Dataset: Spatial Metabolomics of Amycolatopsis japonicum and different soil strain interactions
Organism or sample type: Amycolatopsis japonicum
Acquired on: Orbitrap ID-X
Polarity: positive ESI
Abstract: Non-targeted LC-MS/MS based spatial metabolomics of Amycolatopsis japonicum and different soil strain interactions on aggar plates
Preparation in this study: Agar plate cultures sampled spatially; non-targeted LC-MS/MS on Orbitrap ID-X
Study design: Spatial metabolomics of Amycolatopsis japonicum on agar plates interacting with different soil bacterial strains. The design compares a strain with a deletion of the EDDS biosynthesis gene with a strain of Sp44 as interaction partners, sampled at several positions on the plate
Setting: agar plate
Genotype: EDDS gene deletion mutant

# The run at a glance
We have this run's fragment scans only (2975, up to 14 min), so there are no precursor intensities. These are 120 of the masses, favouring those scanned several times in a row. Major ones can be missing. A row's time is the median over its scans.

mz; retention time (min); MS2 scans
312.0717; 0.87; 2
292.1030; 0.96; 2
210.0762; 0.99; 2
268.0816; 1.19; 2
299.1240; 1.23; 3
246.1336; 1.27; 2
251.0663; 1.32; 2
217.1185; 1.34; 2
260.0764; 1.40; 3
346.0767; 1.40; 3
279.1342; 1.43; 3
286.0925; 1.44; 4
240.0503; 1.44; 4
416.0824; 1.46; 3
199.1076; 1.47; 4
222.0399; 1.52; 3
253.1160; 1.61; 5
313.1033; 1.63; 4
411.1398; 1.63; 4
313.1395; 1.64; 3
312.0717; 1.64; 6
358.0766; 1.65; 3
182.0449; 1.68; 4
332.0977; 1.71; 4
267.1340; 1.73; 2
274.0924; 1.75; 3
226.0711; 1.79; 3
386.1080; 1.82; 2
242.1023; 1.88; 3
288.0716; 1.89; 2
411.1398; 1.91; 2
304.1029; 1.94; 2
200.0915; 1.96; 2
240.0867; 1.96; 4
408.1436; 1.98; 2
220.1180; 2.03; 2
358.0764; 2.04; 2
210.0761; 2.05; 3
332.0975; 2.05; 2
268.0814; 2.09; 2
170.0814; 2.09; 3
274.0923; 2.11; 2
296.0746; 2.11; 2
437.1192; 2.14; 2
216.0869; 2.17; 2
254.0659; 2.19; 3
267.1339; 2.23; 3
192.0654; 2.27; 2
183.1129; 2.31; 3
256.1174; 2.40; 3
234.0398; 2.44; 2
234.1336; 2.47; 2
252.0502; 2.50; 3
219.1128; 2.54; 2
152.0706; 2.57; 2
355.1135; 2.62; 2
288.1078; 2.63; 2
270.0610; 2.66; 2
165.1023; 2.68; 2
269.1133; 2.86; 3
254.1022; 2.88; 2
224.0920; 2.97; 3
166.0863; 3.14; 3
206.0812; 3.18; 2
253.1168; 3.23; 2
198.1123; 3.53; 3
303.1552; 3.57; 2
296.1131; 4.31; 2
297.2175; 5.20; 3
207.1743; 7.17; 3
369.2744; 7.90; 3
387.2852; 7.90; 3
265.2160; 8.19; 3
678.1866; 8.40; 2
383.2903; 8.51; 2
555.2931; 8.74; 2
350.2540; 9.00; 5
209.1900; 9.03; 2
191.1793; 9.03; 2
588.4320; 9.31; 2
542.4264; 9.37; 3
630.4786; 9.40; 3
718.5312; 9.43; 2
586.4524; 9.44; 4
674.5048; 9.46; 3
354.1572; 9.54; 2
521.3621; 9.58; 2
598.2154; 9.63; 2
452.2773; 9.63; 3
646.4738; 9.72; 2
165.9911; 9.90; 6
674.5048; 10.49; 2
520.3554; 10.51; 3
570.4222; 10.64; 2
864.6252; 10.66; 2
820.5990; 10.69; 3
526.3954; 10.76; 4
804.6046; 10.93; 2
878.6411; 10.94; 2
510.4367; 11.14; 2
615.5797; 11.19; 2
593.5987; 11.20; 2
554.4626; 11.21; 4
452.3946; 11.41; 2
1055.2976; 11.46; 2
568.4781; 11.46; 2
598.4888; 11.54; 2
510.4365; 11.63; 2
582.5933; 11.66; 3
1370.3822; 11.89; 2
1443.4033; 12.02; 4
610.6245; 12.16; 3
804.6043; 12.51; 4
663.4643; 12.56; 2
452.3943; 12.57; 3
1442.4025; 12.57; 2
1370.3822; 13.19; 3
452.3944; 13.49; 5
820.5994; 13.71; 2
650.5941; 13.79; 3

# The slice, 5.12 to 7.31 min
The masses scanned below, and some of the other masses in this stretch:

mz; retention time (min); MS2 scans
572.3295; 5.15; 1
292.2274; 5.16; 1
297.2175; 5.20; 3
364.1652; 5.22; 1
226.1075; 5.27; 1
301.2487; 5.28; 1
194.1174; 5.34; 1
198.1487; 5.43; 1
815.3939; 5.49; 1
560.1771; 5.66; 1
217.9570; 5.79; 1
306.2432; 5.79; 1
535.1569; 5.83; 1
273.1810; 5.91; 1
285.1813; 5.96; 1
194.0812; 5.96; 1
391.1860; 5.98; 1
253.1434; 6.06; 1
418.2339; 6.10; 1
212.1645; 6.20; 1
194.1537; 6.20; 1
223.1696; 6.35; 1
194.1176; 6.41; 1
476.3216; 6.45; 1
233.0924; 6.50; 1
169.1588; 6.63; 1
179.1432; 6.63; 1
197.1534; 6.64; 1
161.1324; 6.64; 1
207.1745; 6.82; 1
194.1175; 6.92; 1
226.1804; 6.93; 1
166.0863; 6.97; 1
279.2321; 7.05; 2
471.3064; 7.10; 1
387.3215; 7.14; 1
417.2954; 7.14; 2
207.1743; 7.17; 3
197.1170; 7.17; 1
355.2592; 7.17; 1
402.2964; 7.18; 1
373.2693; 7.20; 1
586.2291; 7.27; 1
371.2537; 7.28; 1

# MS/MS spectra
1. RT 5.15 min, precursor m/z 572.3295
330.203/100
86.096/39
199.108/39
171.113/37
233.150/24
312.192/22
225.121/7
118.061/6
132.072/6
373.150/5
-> Ion C26H46N5O9+, likely [M+H]+ of C26H45N5O9; structure open.
Annotated peaks:
  m/z 330.203 C15H28N3O5+
  m/z 233.150 C10H21N2O4+
  m/z 199.108 C9H15N2O3+
  m/z 171.113 C8H15N2O2+
  m/z 118.061 C3H8N3O2+
  m/z 86.096 C5H12N+

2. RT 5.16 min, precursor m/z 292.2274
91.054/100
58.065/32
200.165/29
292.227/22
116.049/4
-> Ion C18H30NO2+, likely [M]+ of C18H30NO2; structure open.
Annotated peaks:
  m/z 292.227 precursor
  m/z 200.165 C11H22NO2+ loss of C7H8
  m/z 91.054 C7H7+
  m/z 58.065 C3H8N+
Chance of each structure for C18H30NO2 [M]+:
  C[N+](C)(CCCCCCCCC(=O)O)Cc1ccccc1 (in silico) 0.13
  none of these 0.87

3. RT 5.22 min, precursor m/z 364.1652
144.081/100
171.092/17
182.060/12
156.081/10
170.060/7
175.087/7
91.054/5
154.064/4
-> Ion C21H22N3O3+, likely [M+H]+ of C21H21N3O3; structure open.
Annotated peaks:
  m/z 182.060 C12H8NO+
  m/z 175.087 C10H11N2O+
  m/z 171.092 C11H11N2+
  m/z 170.060 C11H8NO+
  m/z 156.081 C11H10N+
  m/z 144.081 C10H10N+
  m/z 91.054 C7H7+
Chance of each structure for C21H21N3O3 [M+H]+:
  O=C(O)C(Cc1ccccc1)NC(=O)C1Cc2c([nH]c3ccccc23)CN1 (in silico) 0.15
  O=C(O)C(Cc1ccccc1)NC(=O)N1CCc2c([nH]c3ccccc23)C1 0.04
  none of these 0.81

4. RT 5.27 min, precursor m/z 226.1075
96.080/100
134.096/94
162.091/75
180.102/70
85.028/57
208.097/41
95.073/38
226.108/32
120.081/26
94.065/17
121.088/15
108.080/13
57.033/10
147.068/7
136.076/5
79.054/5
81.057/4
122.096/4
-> Tentatively 2-(2,5-dimethylpyrrol-1-yl)pentanedioic acid, Cc1ccc(C)n1C(CCC(=O)O)C(=O)O or a related isomer (C11H15NO4, [M+H]+).
Annotated peaks:
  m/z 226.108 precursor
  m/z 208.097 C11H14NO3+ loss of H2O
  m/z 180.102 C10H14NO2+ loss of CH2O2
  m/z 162.091 C10H12NO+ loss of CH2O2 + H2O
  m/z 136.076 C8H10NO+ loss of C3H6O3
  m/z 134.096 C9H12N+ loss of C2H4O4
  m/z 121.088 C8H11N+•
  m/z 120.081 C8H10N+
  m/z 108.080 C7H10N+
  m/z 96.080 C6H10N+
  m/z 94.065 C6H8N+
  m/z 85.028 C4H5O2+
  m/z 79.054 C6H7+
  m/z 57.033 C3H5O+
Chance of each structure for C11H15NO4 [M+H]+:
  2-(2,5-dimethylpyrrol-1-yl)pentanedioic acid, Cc1ccc(C)n1C(CCC(=O)O)C(=O)O 0.30
  none of these 0.70

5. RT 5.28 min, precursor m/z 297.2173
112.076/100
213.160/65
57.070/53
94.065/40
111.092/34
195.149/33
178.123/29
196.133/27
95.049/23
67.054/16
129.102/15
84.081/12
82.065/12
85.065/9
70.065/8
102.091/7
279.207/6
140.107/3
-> Composition C16H29N2O3+; not identified further.
Annotated peaks:
  m/z 279.207 C16H27N2O2+ loss of H2O
  m/z 213.160 C11H21N2O2+ loss of C5H8O
  m/z 196.133 C11H18NO2+
  m/z 195.149 C11H19N2O+
  m/z 178.123 C11H16NO+
  m/z 129.102 C6H13N2O+
  m/z 112.076 C6H10NO+
  m/z 111.092 C6H11N2+
  m/z 102.091 C5H12NO+
  m/z 95.049 C6H7O+
  m/z 94.065 C6H8N+
  m/z 85.065 C5H9O+
  m/z 84.081 C5H10N+
  m/z 82.065 C5H8N+
  m/z 70.065 C4H8N+
  m/z 67.054 C5H7+
  m/z 57.070 C4H9+

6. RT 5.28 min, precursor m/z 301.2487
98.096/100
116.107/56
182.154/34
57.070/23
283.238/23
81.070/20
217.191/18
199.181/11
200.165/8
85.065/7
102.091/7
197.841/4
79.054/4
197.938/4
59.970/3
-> Ion C16H33N2O3+, likely [M+H]+ of C16H32N2O3; structure open.
Annotated peaks:
  m/z 283.238 C16H31N2O2+ loss of H2O
  m/z 217.191 C11H25N2O2+ loss of C5H8O
  m/z 199.181 C11H23N2O+
  m/z 182.154 C11H20NO+
  m/z 116.107 C6H14NO+
  m/z 102.091 C5H12NO+
  m/z 98.096 C6H12N+
  m/z 85.065 C5H9O+
  m/z 81.070 C6H9+
  m/z 57.070 C4H9+

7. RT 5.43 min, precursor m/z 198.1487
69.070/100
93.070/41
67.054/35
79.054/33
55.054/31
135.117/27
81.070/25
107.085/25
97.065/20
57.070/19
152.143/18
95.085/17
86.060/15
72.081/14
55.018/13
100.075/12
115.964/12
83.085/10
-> Composition C11H20NO2+; not identified further.
Annotated peaks:
  m/z 152.143 C10H18N+ loss of CH2O2
  m/z 135.117 C10H15+ loss of CH5NO2
  m/z 107.085 C8H11+ loss of C3H9NO2
  m/z 100.075 C5H10NO+ loss of C6H10O
  m/z 97.065 C6H9O+
  m/z 95.085 C7H11+
  m/z 93.070 C7H9+
  m/z 86.060 C4H8NO+
  m/z 83.085 C6H11+
  m/z 81.070 C6H9+
  m/z 79.054 C6H7+
  m/z 72.081 C4H10N+
  m/z 69.070 C5H9+
  m/z 67.054 C5H7+
  m/z 57.070 C4H9+
  m/z 55.054 C4H7+
  m/z 55.018 C3H3O+

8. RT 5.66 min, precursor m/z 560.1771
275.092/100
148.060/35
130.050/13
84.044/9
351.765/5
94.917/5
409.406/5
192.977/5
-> Candidate ion formulas, none certain: C28H34NO7S2+ 0.74. The first would be C28H33NO7S2 as [M+H]+. Assuming C28H34NO7S2+: fragment formulas: 275.092 C16H19S2+, 192.977 C9H5OS2+, 148.060 C5H10NO4+, 130.050 C5H8NO3+, 84.044 C4H6NO+.

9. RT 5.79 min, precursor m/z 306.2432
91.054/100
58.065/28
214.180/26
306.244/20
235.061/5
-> Ion C19H32NO2+, likely [M]+ of C19H32NO2; structure open. Class: Benzene and substituted derivatives.
Annotated peaks:
  m/z 306.244 precursor
  m/z 214.180 C12H24NO2+ loss of C7H8
  m/z 91.054 C7H7+
  m/z 58.065 C3H8N+
Chance of each structure for C19H32NO2 [M]+:
  C[N+](C)(CCCCCCCCCC(=O)O)Cc1ccccc1 (in silico) 0.21
  none of these 0.79

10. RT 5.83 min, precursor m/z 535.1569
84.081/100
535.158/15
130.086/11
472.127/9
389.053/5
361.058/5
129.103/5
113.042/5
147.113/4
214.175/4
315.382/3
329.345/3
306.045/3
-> Small ions: 130.086 C6H12NO2+, 84.081 C5H10N+.

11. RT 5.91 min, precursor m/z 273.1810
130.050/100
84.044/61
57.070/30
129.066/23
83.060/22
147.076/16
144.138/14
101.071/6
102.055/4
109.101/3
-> Level 2: C13H24N2O4 | [M+H]+ | C(CC(N)=O)C(NC(=O)CCCCCCC)C(=O)O A positional isomer or stereoisomer could give the same spectrum.
Annotated peaks:
  m/z 147.076 C5H11N2O3+ from *NC(CCC(N)=O)C(=O)O
  m/z 144.138 C8H18NO+ from *NC(=O)CCCCCCC
  m/z 130.050 C5H8NO3+ from *C(CCC(N)=O)C(=O)O
  m/z 129.066 C5H9N2O2+
  m/z 109.101 C8H13+
  m/z 102.055 C4H8NO2+
  m/z 101.071 C4H9N2O+
  m/z 84.044 C4H6NO+
  m/z 83.060 C4H7N2+
  m/z 57.070 C4H9+ from *CCCC

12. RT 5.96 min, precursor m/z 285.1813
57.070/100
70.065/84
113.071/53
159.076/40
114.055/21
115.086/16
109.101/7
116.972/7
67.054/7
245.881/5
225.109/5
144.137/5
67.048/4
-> Composition C14H25N2O4+; not identified further.
Annotated peaks:
  m/z 159.076 C6H11N2O3+
  m/z 115.086 C5H11N2O+
  m/z 114.055 C5H8NO2+
  m/z 113.071 C5H9N2O+
  m/z 109.101 C8H13+
  m/z 70.065 C4H8N+
  m/z 67.054 C5H7+
  m/z 57.070 C4H9+

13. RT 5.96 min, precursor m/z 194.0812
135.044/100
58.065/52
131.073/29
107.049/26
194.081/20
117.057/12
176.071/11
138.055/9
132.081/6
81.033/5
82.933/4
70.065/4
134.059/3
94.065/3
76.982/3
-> Ion formula probably C10H12NO3+. The call may need more than this one scan.
Annotated peaks:
  m/z 194.081 precursor
  m/z 176.071 C10H10NO2+ loss of H2O
  m/z 138.055 C7H8NO2+ loss of C3H4O
  m/z 135.044 C8H7O2+ loss of C2H5NO
  m/z 132.081 C9H10N+ loss of CH2O3
  m/z 131.073 C9H9N+•
  m/z 117.057 C8H7N+•
  m/z 107.049 C7H7O+ loss of C3H5NO2
  m/z 81.033 C5H5O+
  m/z 70.065 C4H8N+
  m/z 58.065 C3H8N+
Chance of each structure for C10H11NO3 [M+H]+:
  Phenylacetylglycine, O=C(O)CNC(=O)Cc1ccccc1 0.16
  none of these 0.84

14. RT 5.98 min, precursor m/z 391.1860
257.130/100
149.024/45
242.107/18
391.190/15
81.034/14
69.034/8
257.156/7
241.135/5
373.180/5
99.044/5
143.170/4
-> Composition C20H27N2O6+; not identified further. This scan alone may not settle the call.

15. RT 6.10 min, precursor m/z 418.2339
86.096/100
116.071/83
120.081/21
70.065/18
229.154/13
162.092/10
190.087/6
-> Ion C22H32N3O5+, likely [M+H]+ of C22H31N3O5; structure open.
Annotated peaks:
  m/z 229.154 C11H21N2O3+
  m/z 162.092 C10H12NO+
  m/z 120.081 C8H10N+
  m/z 116.071 C5H10NO2+
  m/z 86.096 C5H12N+
  m/z 70.065 C4H8N+
Chance of each structure for C22H31N3O5 [M+H]+:
  CC(=O)NC(Cc1ccccc1)C(=O)NC(CC(C)C)C(=O)N1CCCC1C(=O)O (in silico) 0.10
  none of these 0.90

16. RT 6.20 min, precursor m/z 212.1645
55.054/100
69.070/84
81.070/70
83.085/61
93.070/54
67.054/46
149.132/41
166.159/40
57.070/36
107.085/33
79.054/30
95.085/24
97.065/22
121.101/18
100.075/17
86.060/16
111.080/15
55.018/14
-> Composition C12H22NO2+; not identified further.
Annotated peaks:
  m/z 166.159 C11H20N+ loss of CH2O2
  m/z 149.132 C11H17+ loss of CH5NO2
  m/z 121.101 C9H13+ loss of C3H9NO2
  m/z 111.080 C7H11O+
  m/z 107.085 C8H11+
  m/z 100.075 C5H10NO+
  m/z 97.065 C6H9O+
  m/z 95.085 C7H11+
  m/z 93.070 C7H9+
  m/z 86.060 C4H8NO+
  m/z 83.085 C6H11+
  m/z 81.070 C6H9+
  m/z 79.054 C6H7+
  m/z 69.070 C5H9+
  m/z 67.054 C5H7+
  m/z 57.070 C4H9+
  m/z 55.054 C4H7+
  m/z 55.018 C3H3O+
Chance of each structure:
  12-amino-12-oxododecanoic acid, NC(=O)CCCCCCCCCCC(=O)O as [M+H-H2O]+ (in silico) 0.06
  azacyclotridecane-2,13-dione, O=C1CCCCCCCCCCC(=O)N1 as [M+H]+ 0.06
  none of these 0.88

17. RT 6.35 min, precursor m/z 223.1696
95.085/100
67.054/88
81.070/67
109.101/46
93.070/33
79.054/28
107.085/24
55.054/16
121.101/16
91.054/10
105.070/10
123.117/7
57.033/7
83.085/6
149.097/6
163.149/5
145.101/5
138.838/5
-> Composition C14H23O2+; not identified further.
Annotated peaks:
  m/z 163.149 C12H19+ loss of C2H4O2
  m/z 149.097 C10H13O+ loss of C4H10O
  m/z 145.101 C11H13+
  m/z 123.117 C9H15+
  m/z 121.101 C9H13+
  m/z 109.101 C8H13+
  m/z 107.085 C8H11+
  m/z 105.070 C8H9+
  m/z 95.085 C7H11+
  m/z 93.070 C7H9+
  m/z 91.054 C7H7+
  m/z 83.085 C6H11+
  m/z 81.070 C6H9+
  m/z 79.054 C6H7+
  m/z 67.054 C5H7+
  m/z 57.033 C3H5O+
  m/z 55.054 C4H7+

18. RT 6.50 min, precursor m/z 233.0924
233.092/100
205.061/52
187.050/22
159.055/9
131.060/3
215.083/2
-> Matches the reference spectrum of nalidixic acid. Formula C12H12N2O3, ion [M+H]+, structure c1cc2c(=O)c(C(=O)O)cn(CC)c2nc1C.
Annotated peaks:
  m/z 233.092 precursor
  m/z 205.061 C10H9N2O3+ loss of C2H4
  m/z 187.050 C10H7N2O2+ loss of C2H6O
  m/z 159.055 C9H7N2O+ loss of C3H6O2
  m/z 131.060 C8H7N2+

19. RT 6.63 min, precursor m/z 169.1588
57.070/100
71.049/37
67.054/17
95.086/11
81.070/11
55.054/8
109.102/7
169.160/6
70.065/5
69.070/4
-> Composition C11H21O+; not identified further.
Annotated peaks:
  m/z 169.160 precursor
  m/z 109.102 C8H13+ loss of C3H8O
  m/z 95.086 C7H11+ loss of C4H10O
  m/z 81.070 C6H9+ loss of C5H12O
  m/z 71.049 C4H7O+ loss of C7H14
  m/z 67.054 C5H7+
  m/z 57.070 C4H9+
  m/z 55.054 C4H7+

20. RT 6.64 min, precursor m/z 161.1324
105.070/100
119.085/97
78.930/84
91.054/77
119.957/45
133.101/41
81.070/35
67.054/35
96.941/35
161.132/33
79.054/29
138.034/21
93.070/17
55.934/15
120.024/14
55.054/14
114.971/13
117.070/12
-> Composition C12H17+; not identified further.
Annotated peaks:
  m/z 161.132 precursor
  m/z 133.101 C10H13+ loss of C2H4
  m/z 119.085 C9H11+ loss of C3H6
  m/z 117.070 C9H9+ loss of C3H8
  m/z 105.070 C8H9+ loss of C4H8
  m/z 93.070 C7H9+ loss of C5H8
  m/z 91.054 C7H7+ loss of C5H10
  m/z 81.070 C6H9+ loss of C6H8
  m/z 79.054 C6H7+ loss of C6H10
  m/z 67.054 C5H7+ loss of C7H10
  m/z 55.054 C4H7+

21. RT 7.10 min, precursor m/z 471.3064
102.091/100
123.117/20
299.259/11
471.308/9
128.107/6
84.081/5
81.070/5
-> Ion C24H43N2O7+, likely [M+H]+ of C24H42N2O7; structure open.
Annotated peaks:
  m/z 471.308 precursor
  m/z 128.107 C7H14NO+
  m/z 123.117 C9H15+
  m/z 102.091 C5H12NO+
  m/z 84.081 C5H10N+
  m/z 81.070 C6H9+

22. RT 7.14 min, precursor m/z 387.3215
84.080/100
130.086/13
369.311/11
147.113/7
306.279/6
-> [M+H]+ of C21H42N2O4; probably 3-hydroxyhexadecanoyl ornithine, CCCCCCCCCCCCCC(O)CC(=O)NC(CCCN)C(=O)O or a near isomer. Class: Carboxylic acids and derivatives.
Annotated peaks:
  m/z 369.311 C21H41N2O3+ loss of H2O
  m/z 306.279 C20H36NO+
  m/z 147.113 C6H15N2O2+
  m/z 130.086 C6H12NO2+
  m/z 84.080 C5H10N+

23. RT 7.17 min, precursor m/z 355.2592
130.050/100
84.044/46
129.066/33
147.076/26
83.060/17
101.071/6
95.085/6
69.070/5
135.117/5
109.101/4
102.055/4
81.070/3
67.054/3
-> Ion C19H35N2O4+, likely [M+H]+ of C19H34N2O4; structure open.
Annotated peaks:
  m/z 147.076 C5H11N2O3+
  m/z 135.117 C10H15+
  m/z 130.050 C5H8NO3+
  m/z 129.066 C5H9N2O2+
  m/z 109.101 C8H13+
  m/z 101.071 C4H9N2O+
  m/z 95.085 C7H11+
  m/z 84.044 C4H6NO+
  m/z 83.060 C4H7N2+
  m/z 69.070 C5H9+

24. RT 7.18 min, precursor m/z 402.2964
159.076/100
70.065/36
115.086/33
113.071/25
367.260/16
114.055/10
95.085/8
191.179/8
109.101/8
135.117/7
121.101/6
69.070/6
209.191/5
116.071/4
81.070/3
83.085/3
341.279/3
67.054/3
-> Ion C20H40N3O5+, likely [M+H]+ of C20H39N3O5; structure open. Class: Carboxylic acids and derivatives.
Annotated peaks:
  m/z 367.260 C20H35N2O4+ loss of H2O + NH3
  m/z 191.179 C14H23+
  m/z 159.076 C6H11N2O3+
  m/z 135.117 C10H15+
  m/z 121.101 C9H13+
  m/z 116.071 C5H10NO2+
  m/z 115.086 C5H11N2O+
  m/z 114.055 C5H8NO2+
  m/z 113.071 C5H9N2O+
  m/z 109.101 C8H13+
  m/z 95.085 C7H11+
  m/z 70.065 C4H8N+
  m/z 69.070 C5H9+

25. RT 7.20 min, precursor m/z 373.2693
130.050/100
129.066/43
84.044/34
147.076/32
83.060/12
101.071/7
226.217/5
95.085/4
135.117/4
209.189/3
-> Ion C19H37N2O5+, likely [M+H]+ of C19H36N2O5; structure open.
Annotated peaks:
  m/z 147.076 C5H11N2O3+
  m/z 130.050 C5H8NO3+
  m/z 129.066 C5H9N2O2+
  m/z 101.071 C4H9N2O+
  m/z 95.085 C7H11+
  m/z 84.044 C4H6NO+
  m/z 83.060 C4H7N2+
Chance of each structure for C19H36N2O5 [M+H]+:
  3-hydroxytetradecanoyl glutamine, CCCCCCCCCCCC(O)CC(=O)NC(CCC(N)=O)C(=O)O (in silico) 0.12
  none of these 0.88

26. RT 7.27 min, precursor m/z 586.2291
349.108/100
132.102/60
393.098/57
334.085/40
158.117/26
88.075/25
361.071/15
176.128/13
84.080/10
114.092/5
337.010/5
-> Tentative: Pyrromycin (C30H35NO11, [M+H]+), CCC1(O)CC(OC2CC(N(C)C)C(O)C(C)O2)c2c(cc3c(c2O)C(=O)c2c(O)ccc(O)c2C3=O)C1C(=O)OC, or a close isomer.
Annotated peaks:
  m/z 349.108 C21H17O5+
  m/z 176.128 C8H18NO3+
  m/z 158.117 C8H16NO2+
  m/z 132.102 C6H14NO2+
  m/z 114.092 C6H12NO+
  m/z 88.075 C4H10NO+
  m/z 84.080 C5H10N+

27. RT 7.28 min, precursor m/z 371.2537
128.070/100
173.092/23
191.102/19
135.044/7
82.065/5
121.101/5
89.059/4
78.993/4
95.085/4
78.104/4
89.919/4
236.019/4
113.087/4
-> Ion formula probably C19H35N2O5+.
Annotated peaks:
  m/z 191.102 C7H15N2O4+
  m/z 173.092 C7H13N2O3+
  m/z 135.044 C8H7O2+
  m/z 128.070 C6H10NO2+
  m/z 121.101 C9H13+
  m/z 82.065 C5H8N+

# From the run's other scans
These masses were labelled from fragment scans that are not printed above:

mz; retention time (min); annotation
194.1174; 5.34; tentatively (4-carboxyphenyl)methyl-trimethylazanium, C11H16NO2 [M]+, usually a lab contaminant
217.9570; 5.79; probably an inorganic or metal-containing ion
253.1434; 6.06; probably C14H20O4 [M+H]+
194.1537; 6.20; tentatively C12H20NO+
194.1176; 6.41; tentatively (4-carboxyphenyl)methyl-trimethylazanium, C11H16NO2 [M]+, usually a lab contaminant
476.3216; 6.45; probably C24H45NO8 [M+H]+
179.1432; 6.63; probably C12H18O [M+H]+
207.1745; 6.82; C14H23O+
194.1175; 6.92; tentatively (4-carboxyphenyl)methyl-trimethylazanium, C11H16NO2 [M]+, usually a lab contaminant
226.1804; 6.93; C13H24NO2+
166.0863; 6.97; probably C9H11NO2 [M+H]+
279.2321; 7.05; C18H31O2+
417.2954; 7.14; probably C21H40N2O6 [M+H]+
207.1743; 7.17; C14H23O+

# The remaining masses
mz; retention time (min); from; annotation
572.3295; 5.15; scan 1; probably C26H45N5O9 [M+H]+
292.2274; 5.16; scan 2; probably C18H30NO2 [M]+
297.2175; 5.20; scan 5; C16H29N2O3+
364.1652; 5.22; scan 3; probably C21H21N3O3 [M+H]+
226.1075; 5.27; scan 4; tentatively 2-(2,5-dimethylpyrrol-1-yl)pentanedioic acid or an isomer, C11H15NO4 [M+H]+
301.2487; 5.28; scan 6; probably C16H32N2O3 [M+H]+
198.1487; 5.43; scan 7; C11H20NO2+
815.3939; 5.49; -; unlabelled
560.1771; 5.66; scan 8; unlabelled
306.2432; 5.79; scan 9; probably C19H32NO2 [M]+
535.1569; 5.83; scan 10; unlabelled
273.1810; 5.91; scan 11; putatively CCCCCCCC(=O)NC(CCC(N)=O)C(=O)O, C13H24N2O4 [M+H]+
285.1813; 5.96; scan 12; C14H25N2O4+
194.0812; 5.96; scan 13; tentatively C10H12NO3+
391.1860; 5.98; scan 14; probably C20H27N2O6+
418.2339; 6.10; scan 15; probably C22H31N3O5 [M+H]+
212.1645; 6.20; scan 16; C12H22NO2+
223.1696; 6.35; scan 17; C14H23O2+
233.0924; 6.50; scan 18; putatively nalidixic acid, C12H12N2O3 [M+H]+
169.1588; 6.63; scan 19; C11H21O+
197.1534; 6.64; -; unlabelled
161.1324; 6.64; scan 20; C12H17+
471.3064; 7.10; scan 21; probably C24H42N2O7 [M+H]+
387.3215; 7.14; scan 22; likely 3-hydroxyhexadecanoyl ornithine or an isomer, C21H42N2O4 [M+H]+
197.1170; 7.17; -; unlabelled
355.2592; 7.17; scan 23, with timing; probably [M+H-H2O]+ of the molecule that gives 373.2693 (C19H36N2O5)
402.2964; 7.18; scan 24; probably C20H39N3O5 [M+H]+
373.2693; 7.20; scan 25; probably C19H36N2O5 [M+H]+
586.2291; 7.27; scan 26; tentatively Pyrromycin or an isomer, C30H35NO11 [M+H]+
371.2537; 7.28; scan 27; tentatively C19H35N2O5+

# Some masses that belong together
- At 7.20 min, 2 masses probably come from one molecule, C19H36N2O5: 373.2693 [M+H]+ and 355.2592 [M+H-H2O]+.